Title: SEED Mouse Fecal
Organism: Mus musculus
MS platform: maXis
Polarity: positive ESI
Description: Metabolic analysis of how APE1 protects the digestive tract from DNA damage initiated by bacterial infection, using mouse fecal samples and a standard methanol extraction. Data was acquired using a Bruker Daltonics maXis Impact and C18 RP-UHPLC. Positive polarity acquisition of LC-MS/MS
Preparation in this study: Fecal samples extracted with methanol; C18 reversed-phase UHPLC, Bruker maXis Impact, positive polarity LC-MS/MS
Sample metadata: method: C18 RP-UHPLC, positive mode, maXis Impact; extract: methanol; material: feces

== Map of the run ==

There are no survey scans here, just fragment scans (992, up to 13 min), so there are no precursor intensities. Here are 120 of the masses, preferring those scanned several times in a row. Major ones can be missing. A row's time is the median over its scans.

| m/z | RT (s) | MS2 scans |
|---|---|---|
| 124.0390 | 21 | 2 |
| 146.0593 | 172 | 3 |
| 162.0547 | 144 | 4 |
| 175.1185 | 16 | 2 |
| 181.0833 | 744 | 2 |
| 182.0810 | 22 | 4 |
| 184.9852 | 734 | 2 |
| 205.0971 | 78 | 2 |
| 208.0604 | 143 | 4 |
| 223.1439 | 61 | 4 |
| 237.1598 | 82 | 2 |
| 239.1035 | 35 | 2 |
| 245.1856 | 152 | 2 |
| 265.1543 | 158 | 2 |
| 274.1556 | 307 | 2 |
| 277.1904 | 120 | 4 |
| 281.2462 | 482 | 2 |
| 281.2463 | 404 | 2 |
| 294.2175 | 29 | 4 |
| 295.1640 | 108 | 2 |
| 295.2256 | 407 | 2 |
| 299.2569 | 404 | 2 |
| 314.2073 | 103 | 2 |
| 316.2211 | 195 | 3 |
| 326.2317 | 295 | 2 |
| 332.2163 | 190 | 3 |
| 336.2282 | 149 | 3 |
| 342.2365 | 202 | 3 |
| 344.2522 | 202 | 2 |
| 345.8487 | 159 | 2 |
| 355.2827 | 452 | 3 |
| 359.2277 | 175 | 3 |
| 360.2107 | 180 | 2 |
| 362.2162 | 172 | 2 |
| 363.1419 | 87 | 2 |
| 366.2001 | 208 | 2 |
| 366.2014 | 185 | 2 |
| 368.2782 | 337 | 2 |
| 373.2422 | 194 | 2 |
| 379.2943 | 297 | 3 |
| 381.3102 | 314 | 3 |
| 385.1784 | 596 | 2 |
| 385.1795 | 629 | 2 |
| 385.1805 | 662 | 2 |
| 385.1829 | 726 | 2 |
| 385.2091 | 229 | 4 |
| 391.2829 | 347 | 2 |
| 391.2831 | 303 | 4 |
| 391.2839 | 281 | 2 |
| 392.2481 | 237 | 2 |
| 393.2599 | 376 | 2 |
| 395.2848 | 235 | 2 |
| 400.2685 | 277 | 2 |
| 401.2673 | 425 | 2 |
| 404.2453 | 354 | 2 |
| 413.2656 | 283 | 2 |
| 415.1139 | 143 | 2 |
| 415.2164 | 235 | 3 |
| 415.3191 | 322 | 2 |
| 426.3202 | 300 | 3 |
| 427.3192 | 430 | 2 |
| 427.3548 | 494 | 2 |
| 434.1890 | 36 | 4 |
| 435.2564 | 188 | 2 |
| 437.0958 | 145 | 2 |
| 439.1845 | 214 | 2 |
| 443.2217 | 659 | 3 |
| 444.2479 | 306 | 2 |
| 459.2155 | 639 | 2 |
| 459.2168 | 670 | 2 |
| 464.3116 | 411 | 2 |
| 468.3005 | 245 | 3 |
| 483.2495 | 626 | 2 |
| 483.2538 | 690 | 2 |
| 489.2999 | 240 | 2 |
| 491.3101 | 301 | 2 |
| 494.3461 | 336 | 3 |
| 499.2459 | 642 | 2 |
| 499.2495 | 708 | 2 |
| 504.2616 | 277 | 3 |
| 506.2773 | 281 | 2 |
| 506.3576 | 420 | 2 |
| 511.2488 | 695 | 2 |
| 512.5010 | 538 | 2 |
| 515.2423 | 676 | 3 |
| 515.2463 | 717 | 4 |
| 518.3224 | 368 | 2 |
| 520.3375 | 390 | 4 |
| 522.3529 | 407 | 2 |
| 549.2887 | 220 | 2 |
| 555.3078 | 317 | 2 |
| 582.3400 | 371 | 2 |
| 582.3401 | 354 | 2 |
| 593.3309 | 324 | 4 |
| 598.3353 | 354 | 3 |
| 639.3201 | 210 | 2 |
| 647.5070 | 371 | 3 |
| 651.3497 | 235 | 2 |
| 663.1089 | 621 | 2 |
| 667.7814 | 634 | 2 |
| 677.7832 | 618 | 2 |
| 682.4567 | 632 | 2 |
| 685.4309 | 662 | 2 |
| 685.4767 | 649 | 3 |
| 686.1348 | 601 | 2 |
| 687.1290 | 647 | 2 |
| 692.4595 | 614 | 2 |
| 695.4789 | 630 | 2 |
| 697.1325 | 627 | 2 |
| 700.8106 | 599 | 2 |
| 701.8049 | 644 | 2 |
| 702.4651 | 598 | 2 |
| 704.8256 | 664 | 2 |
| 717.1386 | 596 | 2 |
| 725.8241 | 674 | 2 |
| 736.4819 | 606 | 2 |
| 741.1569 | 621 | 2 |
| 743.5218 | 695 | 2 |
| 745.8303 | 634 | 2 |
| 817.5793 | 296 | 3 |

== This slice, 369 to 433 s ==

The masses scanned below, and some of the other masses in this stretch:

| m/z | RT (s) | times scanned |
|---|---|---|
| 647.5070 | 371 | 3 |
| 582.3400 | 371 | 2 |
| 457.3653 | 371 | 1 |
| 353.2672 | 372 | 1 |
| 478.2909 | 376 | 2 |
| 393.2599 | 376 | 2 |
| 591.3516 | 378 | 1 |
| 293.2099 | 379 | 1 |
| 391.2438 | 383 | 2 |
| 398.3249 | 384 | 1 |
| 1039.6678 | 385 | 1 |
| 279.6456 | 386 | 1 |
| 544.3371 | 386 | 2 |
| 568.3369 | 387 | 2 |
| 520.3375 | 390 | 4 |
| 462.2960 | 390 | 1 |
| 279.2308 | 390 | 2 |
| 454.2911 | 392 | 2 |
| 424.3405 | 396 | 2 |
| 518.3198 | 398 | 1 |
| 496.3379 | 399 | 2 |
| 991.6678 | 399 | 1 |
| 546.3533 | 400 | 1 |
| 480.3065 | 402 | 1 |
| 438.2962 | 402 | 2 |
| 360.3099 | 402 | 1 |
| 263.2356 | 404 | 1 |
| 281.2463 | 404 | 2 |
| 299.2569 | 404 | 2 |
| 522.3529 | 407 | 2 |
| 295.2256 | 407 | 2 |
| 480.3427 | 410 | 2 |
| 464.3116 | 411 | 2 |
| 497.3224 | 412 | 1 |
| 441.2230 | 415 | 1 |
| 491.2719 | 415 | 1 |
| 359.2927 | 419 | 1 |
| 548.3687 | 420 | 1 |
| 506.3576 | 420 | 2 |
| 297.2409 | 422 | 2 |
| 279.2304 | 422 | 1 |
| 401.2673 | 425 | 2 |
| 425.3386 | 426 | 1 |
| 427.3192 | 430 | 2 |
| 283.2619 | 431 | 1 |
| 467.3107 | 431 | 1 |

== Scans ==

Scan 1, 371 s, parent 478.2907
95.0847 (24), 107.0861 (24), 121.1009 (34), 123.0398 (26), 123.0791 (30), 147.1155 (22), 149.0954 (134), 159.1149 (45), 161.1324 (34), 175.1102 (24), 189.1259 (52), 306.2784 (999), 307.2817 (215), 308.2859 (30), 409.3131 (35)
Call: Tentatively GP-NAE 18:2, CCCCCC=CCC=CCCCCCCCC(=O)NCCOP(=O)(O)OCC(O)CO or a related isomer (C23H44NO7P, [M+H]+). Estimated probability 0.53. Likely class: Glycerophospholipids.
Fragment ions:
- 306.2784: C20H36NO+
- 189.1259: C13H17O+
- 149.0954: C10H13O+

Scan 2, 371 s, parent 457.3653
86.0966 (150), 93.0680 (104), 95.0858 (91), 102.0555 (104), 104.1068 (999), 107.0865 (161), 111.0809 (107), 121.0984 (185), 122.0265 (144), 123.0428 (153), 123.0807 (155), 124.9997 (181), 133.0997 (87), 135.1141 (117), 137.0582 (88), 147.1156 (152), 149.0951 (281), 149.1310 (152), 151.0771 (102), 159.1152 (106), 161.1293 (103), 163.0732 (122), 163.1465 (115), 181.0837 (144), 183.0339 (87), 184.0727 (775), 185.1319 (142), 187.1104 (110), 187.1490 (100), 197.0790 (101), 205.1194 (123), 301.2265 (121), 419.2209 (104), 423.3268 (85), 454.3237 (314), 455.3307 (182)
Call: By mass alone: 163.1465 C12H19+, 159.1152 C12H15+, 149.1310 C11H17+, 147.1156 C11H15+, 133.0997 C10H13+, 104.1068 C5H14NO+, 95.0858 C7H11+, 86.0966 C5H12N+.

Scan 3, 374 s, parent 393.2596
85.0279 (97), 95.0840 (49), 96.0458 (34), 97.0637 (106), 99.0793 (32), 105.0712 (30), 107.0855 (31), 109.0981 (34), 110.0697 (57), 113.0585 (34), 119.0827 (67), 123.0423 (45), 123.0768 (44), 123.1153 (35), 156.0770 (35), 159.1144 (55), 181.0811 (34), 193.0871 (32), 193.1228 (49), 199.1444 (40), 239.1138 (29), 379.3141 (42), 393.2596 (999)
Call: Tentative composition C21H38NaO5+. Estimated probability 0.65.
Fragment ions:
- 393.2596: precursor
- 123.1153: C9H15+
- 123.0768: C6H12NaO+
- 113.0585: C6H9O2+
- 107.0855: C8H11+
- 99.0793: C6H11O+
- 97.0637: C6H9O+
- 85.0279: C4H5O2+
Candidates for C21H38O5 [M+Na]+, with the chance of each:
- CCOC(=O)C(C)(C)CCCCCC(=O)CCCC(C)(C)C(=O)OCC (in silico), p=0.11
- none of these, p=0.89

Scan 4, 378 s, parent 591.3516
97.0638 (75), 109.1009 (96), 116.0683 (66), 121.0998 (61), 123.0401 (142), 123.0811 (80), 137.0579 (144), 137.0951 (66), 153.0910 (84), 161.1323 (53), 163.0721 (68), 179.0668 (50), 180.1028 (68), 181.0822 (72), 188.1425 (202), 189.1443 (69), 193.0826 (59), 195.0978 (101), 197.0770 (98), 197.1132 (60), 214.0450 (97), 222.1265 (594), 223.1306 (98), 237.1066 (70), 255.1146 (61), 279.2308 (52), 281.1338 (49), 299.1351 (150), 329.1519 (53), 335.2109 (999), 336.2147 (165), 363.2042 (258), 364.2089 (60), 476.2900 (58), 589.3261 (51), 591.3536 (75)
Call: By mass alone: 161.1323 C12H17+, 121.0998 C9H13+, 109.1009 C8H13+.

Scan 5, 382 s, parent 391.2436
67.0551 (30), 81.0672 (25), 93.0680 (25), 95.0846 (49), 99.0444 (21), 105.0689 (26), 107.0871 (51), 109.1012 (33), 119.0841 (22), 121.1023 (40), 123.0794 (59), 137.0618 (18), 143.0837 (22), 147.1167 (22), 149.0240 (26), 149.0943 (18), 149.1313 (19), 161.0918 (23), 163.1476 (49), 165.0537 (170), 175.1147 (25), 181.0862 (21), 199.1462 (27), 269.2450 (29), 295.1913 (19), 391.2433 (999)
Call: Tentative composition C21H36NaO5+. Estimated probability 0.75.
Fragment ions:
- 391.2433: precursor
- 269.2450: C17H33O2+
- 199.1462: C15H19+
- 165.0537: C9H9O3+
- 163.1476: C12H19+
- 149.1313: C11H17+
- 147.1167: C11H15+
- 123.0794: C8H11O+
- 119.0841: C9H11+
- 109.1012: C8H13+
- 105.0689: C8H9+
- 99.0444: C5H7O2+
- 95.0846: C7H11+

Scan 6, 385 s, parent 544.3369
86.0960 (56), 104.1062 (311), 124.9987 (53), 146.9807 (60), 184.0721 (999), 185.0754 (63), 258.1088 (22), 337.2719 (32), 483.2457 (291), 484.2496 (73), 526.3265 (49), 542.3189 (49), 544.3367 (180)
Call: Likely the lipid LPC 20:4 (C28H50NO7P, [M+H]+). Estimated probability 0.73.
Fragment ions:
- 544.3367: precursor
- 526.3265: C28H49NO6P+ (H2O lost)
- 184.0721: C5H15NO4P+
- 124.9987: C2H6O4P+
- 104.1062: C5H14NO+
- 86.0960: C5H12N+

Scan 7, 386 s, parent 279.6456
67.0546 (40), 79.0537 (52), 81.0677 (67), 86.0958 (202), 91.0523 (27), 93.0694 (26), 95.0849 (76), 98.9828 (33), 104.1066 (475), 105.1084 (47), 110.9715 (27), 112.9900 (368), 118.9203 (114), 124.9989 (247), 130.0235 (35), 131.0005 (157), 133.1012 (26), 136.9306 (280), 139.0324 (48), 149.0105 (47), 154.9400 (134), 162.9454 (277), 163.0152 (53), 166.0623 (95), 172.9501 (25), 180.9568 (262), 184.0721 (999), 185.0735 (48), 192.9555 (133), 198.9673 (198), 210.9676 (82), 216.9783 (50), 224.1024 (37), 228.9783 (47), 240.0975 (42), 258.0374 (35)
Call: By mass alone: 79.0537 C6H7+.

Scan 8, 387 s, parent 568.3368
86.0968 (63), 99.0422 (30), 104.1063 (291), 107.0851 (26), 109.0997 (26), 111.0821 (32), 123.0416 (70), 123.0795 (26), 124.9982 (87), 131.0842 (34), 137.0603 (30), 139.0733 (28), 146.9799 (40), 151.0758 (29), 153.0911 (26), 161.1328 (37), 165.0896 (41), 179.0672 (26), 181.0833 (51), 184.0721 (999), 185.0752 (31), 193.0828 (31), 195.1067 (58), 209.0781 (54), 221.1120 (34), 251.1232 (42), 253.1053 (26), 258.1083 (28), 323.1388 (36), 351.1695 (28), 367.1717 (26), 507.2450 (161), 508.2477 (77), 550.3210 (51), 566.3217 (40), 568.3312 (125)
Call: Likely the lipid LPC 22:6 (C30H50NO7P, [M+H]+). A better scan would help confirm this. Estimated probability 0.79.
Fragment ions:
- 568.3312: precursor
- 184.0721: C5H15NO4P+
- 165.0896: C10H13O2+
- 124.9982: C2H6O4P+
- 104.1063: C5H14NO+
- 86.0968: C5H12N+

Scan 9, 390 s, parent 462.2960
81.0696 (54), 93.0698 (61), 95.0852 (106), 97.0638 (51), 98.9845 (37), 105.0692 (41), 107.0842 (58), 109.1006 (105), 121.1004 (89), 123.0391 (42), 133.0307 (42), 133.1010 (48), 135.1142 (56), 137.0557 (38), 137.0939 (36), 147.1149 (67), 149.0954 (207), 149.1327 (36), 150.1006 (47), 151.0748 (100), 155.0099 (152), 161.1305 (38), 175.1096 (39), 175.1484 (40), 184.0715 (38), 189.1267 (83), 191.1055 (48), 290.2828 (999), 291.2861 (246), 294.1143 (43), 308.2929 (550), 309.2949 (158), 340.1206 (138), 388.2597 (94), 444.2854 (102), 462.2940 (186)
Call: Likely the lipid LPE O-18:3 (C23H44NO6P, [M+H]+). Estimated probability 0.84.
Fragment ions:
- 462.2940: precursor
- 444.2854: C23H43NO5P+ (H2O lost)
- 388.2597: C20H39NO4P+ (C3H6O2 lost)
- 308.2929: C20H38NO+
- 290.2828: C20H36N+
- 191.1055: C12H15O2+
- 189.1267: C13H17O+
- 155.0099: C3H8O5P+
- 151.0748: C9H11O2+
- 149.0954: C10H13O+
- 133.1010: C10H13+
- 121.1004: C9H13+
- 109.1006: C8H13+
- 107.0842: C8H11+
- 105.0692: C8H9+
- 97.0638: C6H9O+
- 95.0852: C7H11+
- 93.0698: C7H9+
- 81.0696: C6H9+

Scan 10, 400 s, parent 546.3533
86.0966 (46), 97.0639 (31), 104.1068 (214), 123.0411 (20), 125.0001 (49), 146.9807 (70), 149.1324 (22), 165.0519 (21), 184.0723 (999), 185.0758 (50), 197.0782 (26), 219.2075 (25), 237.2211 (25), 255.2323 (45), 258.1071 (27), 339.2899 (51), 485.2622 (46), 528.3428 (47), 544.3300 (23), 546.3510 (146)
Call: Likely the lipid LPC 20:3 (C28H52NO7P, [M+H]+). Estimated probability 0.70.
Fragment ions:
- 546.3510: precursor
- 528.3428: C28H51NO6P+ (H2O lost)
- 184.0723: C5H15NO4P+
- 125.0001: C2H6O4P+
- 104.1068: C5H14NO+
- 86.0966: C5H12N+

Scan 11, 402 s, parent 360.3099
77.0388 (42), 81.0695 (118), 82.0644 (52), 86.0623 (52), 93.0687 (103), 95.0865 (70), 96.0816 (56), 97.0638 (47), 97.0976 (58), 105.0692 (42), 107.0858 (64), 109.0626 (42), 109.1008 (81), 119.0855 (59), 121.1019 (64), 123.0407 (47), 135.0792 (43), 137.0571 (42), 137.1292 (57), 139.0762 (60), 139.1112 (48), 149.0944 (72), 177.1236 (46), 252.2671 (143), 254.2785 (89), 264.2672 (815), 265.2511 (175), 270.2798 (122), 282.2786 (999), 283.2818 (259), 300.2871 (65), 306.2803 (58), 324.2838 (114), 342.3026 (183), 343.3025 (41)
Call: Tentatively the lipid Cer 20:0;O3 (C20H41NO4, [M+H]+). Estimated probability 0.60.
Fragment ions:
- 300.2871: C18H38NO2+ (C2H4O2 lost)
- 282.2786: C18H36NO+ (C2H6O3 lost)
- 265.2511: C18H33O+
- 264.2672: C18H34N+
- 252.2671: C17H34N+
- 149.0944: C10H13O+
- 139.1112: C9H15O+
- 135.0792: C9H11O+
- 119.0855: C9H11+
- 109.1008: C8H13+
- 107.0858: C8H11+
- 105.0692: C8H9+
- 97.0638: C6H9O+
- 93.0687: C7H9+
- 82.0644: C5H8N+
- 81.0695: C6H9+
- 77.0388: C6H5+

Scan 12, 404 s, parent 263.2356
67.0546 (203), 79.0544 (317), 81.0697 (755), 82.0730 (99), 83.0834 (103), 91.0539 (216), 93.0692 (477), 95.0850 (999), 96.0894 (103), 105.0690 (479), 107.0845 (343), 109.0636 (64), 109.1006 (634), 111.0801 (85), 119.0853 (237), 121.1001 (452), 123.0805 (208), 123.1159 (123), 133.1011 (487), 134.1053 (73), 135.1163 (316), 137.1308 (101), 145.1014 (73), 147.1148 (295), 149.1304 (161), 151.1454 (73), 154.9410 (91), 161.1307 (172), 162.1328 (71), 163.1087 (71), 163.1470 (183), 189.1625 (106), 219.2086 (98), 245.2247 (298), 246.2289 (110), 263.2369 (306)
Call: Ion formula C18H31O+; adduct and structure open. Estimated probability 1.00. Likely class: Fatty Acyls.
Fragment ions:
- 263.2369: precursor
- 245.2247: C18H29+ (H2O lost)
- 219.2086: C16H27+ (C2H4O lost)
- 189.1625: C14H21+ (C4H10O lost)
- 163.1470: C12H19+
- 161.1307: C12H17+
- 137.1308: C10H17+
- 135.1163: C10H15+
- 133.1011: C10H13+
- 123.1159: C9H15+
- 123.0805: C8H11O+
- 121.1001: C9H13+
- 119.0853: C9H11+
- 111.0801: C7H11O+
- 109.1006: C8H13+
- 109.0636: C7H9O+
- 107.0845: C8H11+
- 105.0690: C8H9+
- 95.0850: C7H11+
- 93.0692: C7H9+
- 91.0539: C7H7+
- 81.0697: C6H9+
- 79.0544: C6H7+
- 67.0546: C5H7+

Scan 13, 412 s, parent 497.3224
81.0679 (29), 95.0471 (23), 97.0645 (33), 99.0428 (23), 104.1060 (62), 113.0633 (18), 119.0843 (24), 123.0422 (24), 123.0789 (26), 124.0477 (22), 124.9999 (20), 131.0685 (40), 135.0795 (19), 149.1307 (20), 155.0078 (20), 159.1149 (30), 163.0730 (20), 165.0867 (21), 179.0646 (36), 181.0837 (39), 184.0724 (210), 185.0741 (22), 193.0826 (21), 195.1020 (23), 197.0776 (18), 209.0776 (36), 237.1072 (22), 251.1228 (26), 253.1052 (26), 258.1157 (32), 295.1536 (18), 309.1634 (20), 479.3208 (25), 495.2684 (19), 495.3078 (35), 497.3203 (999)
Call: By mass alone: 119.0843 C9H11+, 104.1060 C5H14NO+, 97.0645 C6H9O+.

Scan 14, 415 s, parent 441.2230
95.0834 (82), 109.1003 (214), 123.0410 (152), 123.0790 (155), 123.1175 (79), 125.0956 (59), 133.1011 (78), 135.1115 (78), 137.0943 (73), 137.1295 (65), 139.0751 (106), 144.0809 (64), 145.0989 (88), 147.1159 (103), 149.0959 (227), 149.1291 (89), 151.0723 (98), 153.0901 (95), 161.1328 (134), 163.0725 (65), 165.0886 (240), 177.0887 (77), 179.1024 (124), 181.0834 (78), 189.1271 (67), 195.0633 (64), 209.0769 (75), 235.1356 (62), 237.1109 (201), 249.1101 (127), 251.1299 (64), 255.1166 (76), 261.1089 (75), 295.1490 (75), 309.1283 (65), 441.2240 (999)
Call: Tentative composition C24H34NaO6+. Estimated probability 0.89.
Fragment ions:
- 441.2240: precursor
- 309.1283: C14H22NaO6+
- 295.1490: C14H24NaO5+
- 261.1089: C13H18NaO4+
- 249.1101: C14H17O4+
- 237.1109: C13H17O4+
- 209.0769: C9H14NaO4+
- 195.0633: C10H11O4+
- 189.1271: C13H17O+
- 181.0834: C8H14NaO3+
- 179.1024: C9H16NaO2+
- 177.0887: C9H14NaO2+
- 165.0886: C8H14NaO2+
- 163.0725: C8H12NaO2+
- 153.0901: C9H13O2+
- 151.0723: C7H12NaO2+
- 149.0959: C10H13O+
- 147.1159: C11H15+
- 139.0751: C8H11O2+
- 133.1011: C10H13+
- 125.0956: C8H13O+
- 123.0790: C8H11O+
- 123.0410: C5H8NaO2+
- 109.1003: C8H13+

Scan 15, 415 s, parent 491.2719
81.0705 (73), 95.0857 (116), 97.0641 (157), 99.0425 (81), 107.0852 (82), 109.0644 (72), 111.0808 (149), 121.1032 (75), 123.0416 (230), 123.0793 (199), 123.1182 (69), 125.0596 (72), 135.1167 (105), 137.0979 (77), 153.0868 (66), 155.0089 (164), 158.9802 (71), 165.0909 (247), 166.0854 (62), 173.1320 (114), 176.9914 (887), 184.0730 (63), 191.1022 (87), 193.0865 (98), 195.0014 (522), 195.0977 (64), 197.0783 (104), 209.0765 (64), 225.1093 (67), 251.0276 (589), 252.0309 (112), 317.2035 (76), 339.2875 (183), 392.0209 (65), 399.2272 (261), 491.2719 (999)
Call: Tentatively the lipid LPG O-16:1 (C22H45O8P, [M+Na]+). A better scan would help confirm this. Estimated probability 0.64.
Fragment ions:
- 491.2719: precursor
- 399.2272: C21H36O5P+
- 339.2875: C21H39O3+
- 251.0276: C6H13NaO7P+
- 225.1093: C10H18NaO4+
- 197.0783: C8H14NaO4+
- 195.0977: C9H16NaO3+
- 195.0014: C3H9NaO6P+
- 176.9914: C3H7NaO5P+
- 173.1320: C13H17+
- 165.0909: C10H13O2+
- 158.9802: C3H5NaO4P+
- 135.1167: C10H15+
- 125.0596: C7H9O2+
- 123.0793: C8H11O+
- 123.0416: C5H8NaO2+
- 111.0808: C7H11O+
- 109.0644: C7H9O+
- 107.0852: C8H11+
- 97.0641: C6H9O+
- 95.0857: C7H11+

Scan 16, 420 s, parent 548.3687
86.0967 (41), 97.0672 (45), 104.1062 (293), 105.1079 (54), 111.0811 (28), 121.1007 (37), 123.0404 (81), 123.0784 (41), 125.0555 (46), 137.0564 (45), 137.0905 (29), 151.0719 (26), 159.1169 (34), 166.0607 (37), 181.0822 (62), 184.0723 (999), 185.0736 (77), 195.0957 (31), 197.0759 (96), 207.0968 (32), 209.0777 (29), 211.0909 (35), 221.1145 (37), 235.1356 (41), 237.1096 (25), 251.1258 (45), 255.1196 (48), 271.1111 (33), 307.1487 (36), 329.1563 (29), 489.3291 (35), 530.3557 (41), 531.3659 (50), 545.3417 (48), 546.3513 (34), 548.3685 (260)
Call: [M+H]+ of LPC 20:2, C28H54NO7P (rule-based lipid annotation).
Fragment ions:
- 548.3685: precursor
- 530.3557: C28H53NO6P+ (H2O lost)
- 251.1258: C14H19O4+
- 184.0723: C5H15NO4P+
- 104.1062: C5H14NO+
- 86.0967: C5H12N+

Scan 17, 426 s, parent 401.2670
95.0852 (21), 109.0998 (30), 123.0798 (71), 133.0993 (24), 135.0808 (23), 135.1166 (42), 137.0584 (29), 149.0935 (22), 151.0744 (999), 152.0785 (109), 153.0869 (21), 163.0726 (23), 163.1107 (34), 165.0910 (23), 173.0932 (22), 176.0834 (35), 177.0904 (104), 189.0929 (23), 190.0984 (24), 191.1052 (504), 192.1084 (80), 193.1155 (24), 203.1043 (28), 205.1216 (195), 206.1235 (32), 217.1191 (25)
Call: Tentatively 11'-carboxy-gamma-tocotrienol, CC(=CCCC1(C)CCc2cc(O)c(C)c(C)c2O1)CCC=C(C)CCC(=O)O (C25H36O4, [M+H]+). Estimated probability 0.57. Likely class: Prenol lipids.
Fragment ions:
- 205.1216: C13H17O2+
- 191.1052: C12H15O2+
- 177.0904: C11H13O2+
- 151.0744: C9H11O2+
- 135.1166: C10H15+
- 123.0798: C8H11O+
Candidates for C25H36O4 [M+H]+, with the chance of each:
- 11'-carboxy-gamma-tocotrienol, CC(=CCCC1(C)CCc2cc(O)c(C)c(C)c2O1)CCC=C(C)CCC(=O)O, p=0.57
- none of these, p=0.43

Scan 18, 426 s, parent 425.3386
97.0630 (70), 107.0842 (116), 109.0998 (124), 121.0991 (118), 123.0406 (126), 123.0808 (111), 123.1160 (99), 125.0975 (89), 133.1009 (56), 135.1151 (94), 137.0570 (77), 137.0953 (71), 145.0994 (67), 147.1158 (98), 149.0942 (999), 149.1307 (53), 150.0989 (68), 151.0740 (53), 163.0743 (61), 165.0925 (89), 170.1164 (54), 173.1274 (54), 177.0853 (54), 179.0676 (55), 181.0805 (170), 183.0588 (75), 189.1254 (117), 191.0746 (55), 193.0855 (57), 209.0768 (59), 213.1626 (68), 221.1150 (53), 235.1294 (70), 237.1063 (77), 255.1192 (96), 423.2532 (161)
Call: Tentative composition C29H45O2+. A better scan would help confirm this. Some main peaks are unassigned, so the spectrum may be mixed.

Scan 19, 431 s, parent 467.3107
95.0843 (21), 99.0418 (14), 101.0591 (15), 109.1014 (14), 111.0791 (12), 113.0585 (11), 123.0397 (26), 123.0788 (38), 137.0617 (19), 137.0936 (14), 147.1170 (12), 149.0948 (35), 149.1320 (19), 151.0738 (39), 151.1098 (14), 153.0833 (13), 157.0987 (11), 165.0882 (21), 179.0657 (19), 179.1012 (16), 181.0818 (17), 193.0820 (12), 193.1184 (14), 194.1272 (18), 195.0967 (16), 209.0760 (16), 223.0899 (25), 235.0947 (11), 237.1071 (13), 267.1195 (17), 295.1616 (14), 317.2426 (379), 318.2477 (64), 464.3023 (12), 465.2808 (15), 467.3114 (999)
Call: Ion C28H44NaO4+, likely [M+Na]+ of C28H44O4; structure open. Estimated probability 0.80. Likely class: Prenol lipids. Another ion of the same compound would help confirm this.
Fragment ions:
- 467.3114: precursor
- 317.2426: C19H34NaO2+
- 181.0818: C8H14NaO3+
- 165.0882: C8H14NaO2+
- 151.0738: C9H11O2+
- 149.1320: C11H17+
- 149.0948: C10H13O+
- 123.0788: C8H11O+
- 101.0591: C5H9O2+
- 95.0843: C7H11+

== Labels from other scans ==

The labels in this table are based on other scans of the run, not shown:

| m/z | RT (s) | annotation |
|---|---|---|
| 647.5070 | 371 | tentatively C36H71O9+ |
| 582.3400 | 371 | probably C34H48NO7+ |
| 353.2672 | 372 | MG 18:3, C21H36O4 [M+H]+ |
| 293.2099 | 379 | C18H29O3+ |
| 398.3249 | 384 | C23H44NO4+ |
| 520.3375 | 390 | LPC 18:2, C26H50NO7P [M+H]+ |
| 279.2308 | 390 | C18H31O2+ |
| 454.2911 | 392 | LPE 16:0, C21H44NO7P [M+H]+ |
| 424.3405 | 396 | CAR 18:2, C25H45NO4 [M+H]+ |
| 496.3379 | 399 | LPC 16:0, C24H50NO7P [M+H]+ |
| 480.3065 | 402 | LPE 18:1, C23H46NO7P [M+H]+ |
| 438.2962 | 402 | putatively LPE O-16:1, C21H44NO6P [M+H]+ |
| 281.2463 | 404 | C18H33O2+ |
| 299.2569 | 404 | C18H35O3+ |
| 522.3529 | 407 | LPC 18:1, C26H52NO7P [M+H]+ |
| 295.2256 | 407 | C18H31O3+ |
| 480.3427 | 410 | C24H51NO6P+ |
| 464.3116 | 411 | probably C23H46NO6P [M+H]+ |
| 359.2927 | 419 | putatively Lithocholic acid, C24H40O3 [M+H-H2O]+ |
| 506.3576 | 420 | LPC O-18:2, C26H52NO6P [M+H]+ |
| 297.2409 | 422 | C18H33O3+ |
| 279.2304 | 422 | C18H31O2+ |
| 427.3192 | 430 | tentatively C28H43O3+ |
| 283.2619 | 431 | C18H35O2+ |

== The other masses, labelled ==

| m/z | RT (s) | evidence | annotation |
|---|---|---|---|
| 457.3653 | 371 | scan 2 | unlabelled |
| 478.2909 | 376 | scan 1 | tentatively GP-NAE 18:2 or an isomer, C23H44NO7P [M+H]+ |
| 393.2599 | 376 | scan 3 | tentatively C21H38NaO5+ |
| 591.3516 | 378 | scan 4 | unlabelled |
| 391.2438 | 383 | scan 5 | tentatively C21H36NaO5+ |
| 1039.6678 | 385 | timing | probably [2M+H]+ of the molecule that gives 520.3375 (LPC 18:2) |
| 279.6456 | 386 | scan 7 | unlabelled |
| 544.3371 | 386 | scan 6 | likely LPC 20:4, C28H50NO7P [M+H]+ |
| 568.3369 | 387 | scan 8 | likely LPC 22:6, C30H50NO7P [M+H]+ |
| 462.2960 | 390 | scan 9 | likely LPE O-18:3, C23H44NO6P [M+H]+ |
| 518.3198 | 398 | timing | probably [M+Na]+ of the molecule that gives 496.3379 (LPC 16:0) |
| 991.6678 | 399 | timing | probably [2M+H]+ of the molecule that gives 496.3379 (LPC 16:0) |
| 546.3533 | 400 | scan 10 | likely LPC 20:3, C28H52NO7P [M+H]+ |
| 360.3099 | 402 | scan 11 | tentatively Cer 20:0;O3, C20H41NO4 [M+H]+ |
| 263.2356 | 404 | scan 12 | C18H31O+ |
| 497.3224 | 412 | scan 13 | unlabelled |
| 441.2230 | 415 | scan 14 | tentatively C24H34NaO6+ |
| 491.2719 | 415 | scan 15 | tentatively LPG O-16:1, C22H45O8P [M+Na]+ |
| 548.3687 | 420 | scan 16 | LPC 20:2, C28H54NO7P [M+H]+ |
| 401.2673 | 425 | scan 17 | tentatively 11'-carboxy-gamma-tocotrienol, C25H36O4 [M+H]+ |
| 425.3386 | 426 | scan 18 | tentatively C29H45O2+ (the spectrum may be mixed) |
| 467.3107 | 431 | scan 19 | probably C28H44O4 [M+Na]+ |

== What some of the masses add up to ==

- At 390 s, 2 masses probably come from one molecule, LPC 18:2 (C26H50NO7P): 520.3375 [M+H]+ and 1039.6678 [2M+H]+.
- At 399 s, 3 masses probably come from one molecule, LPC 16:0 (C24H50NO7P): 496.3379 [M+H]+, 518.3198 [M+Na]+ and 991.6678 [2M+H]+.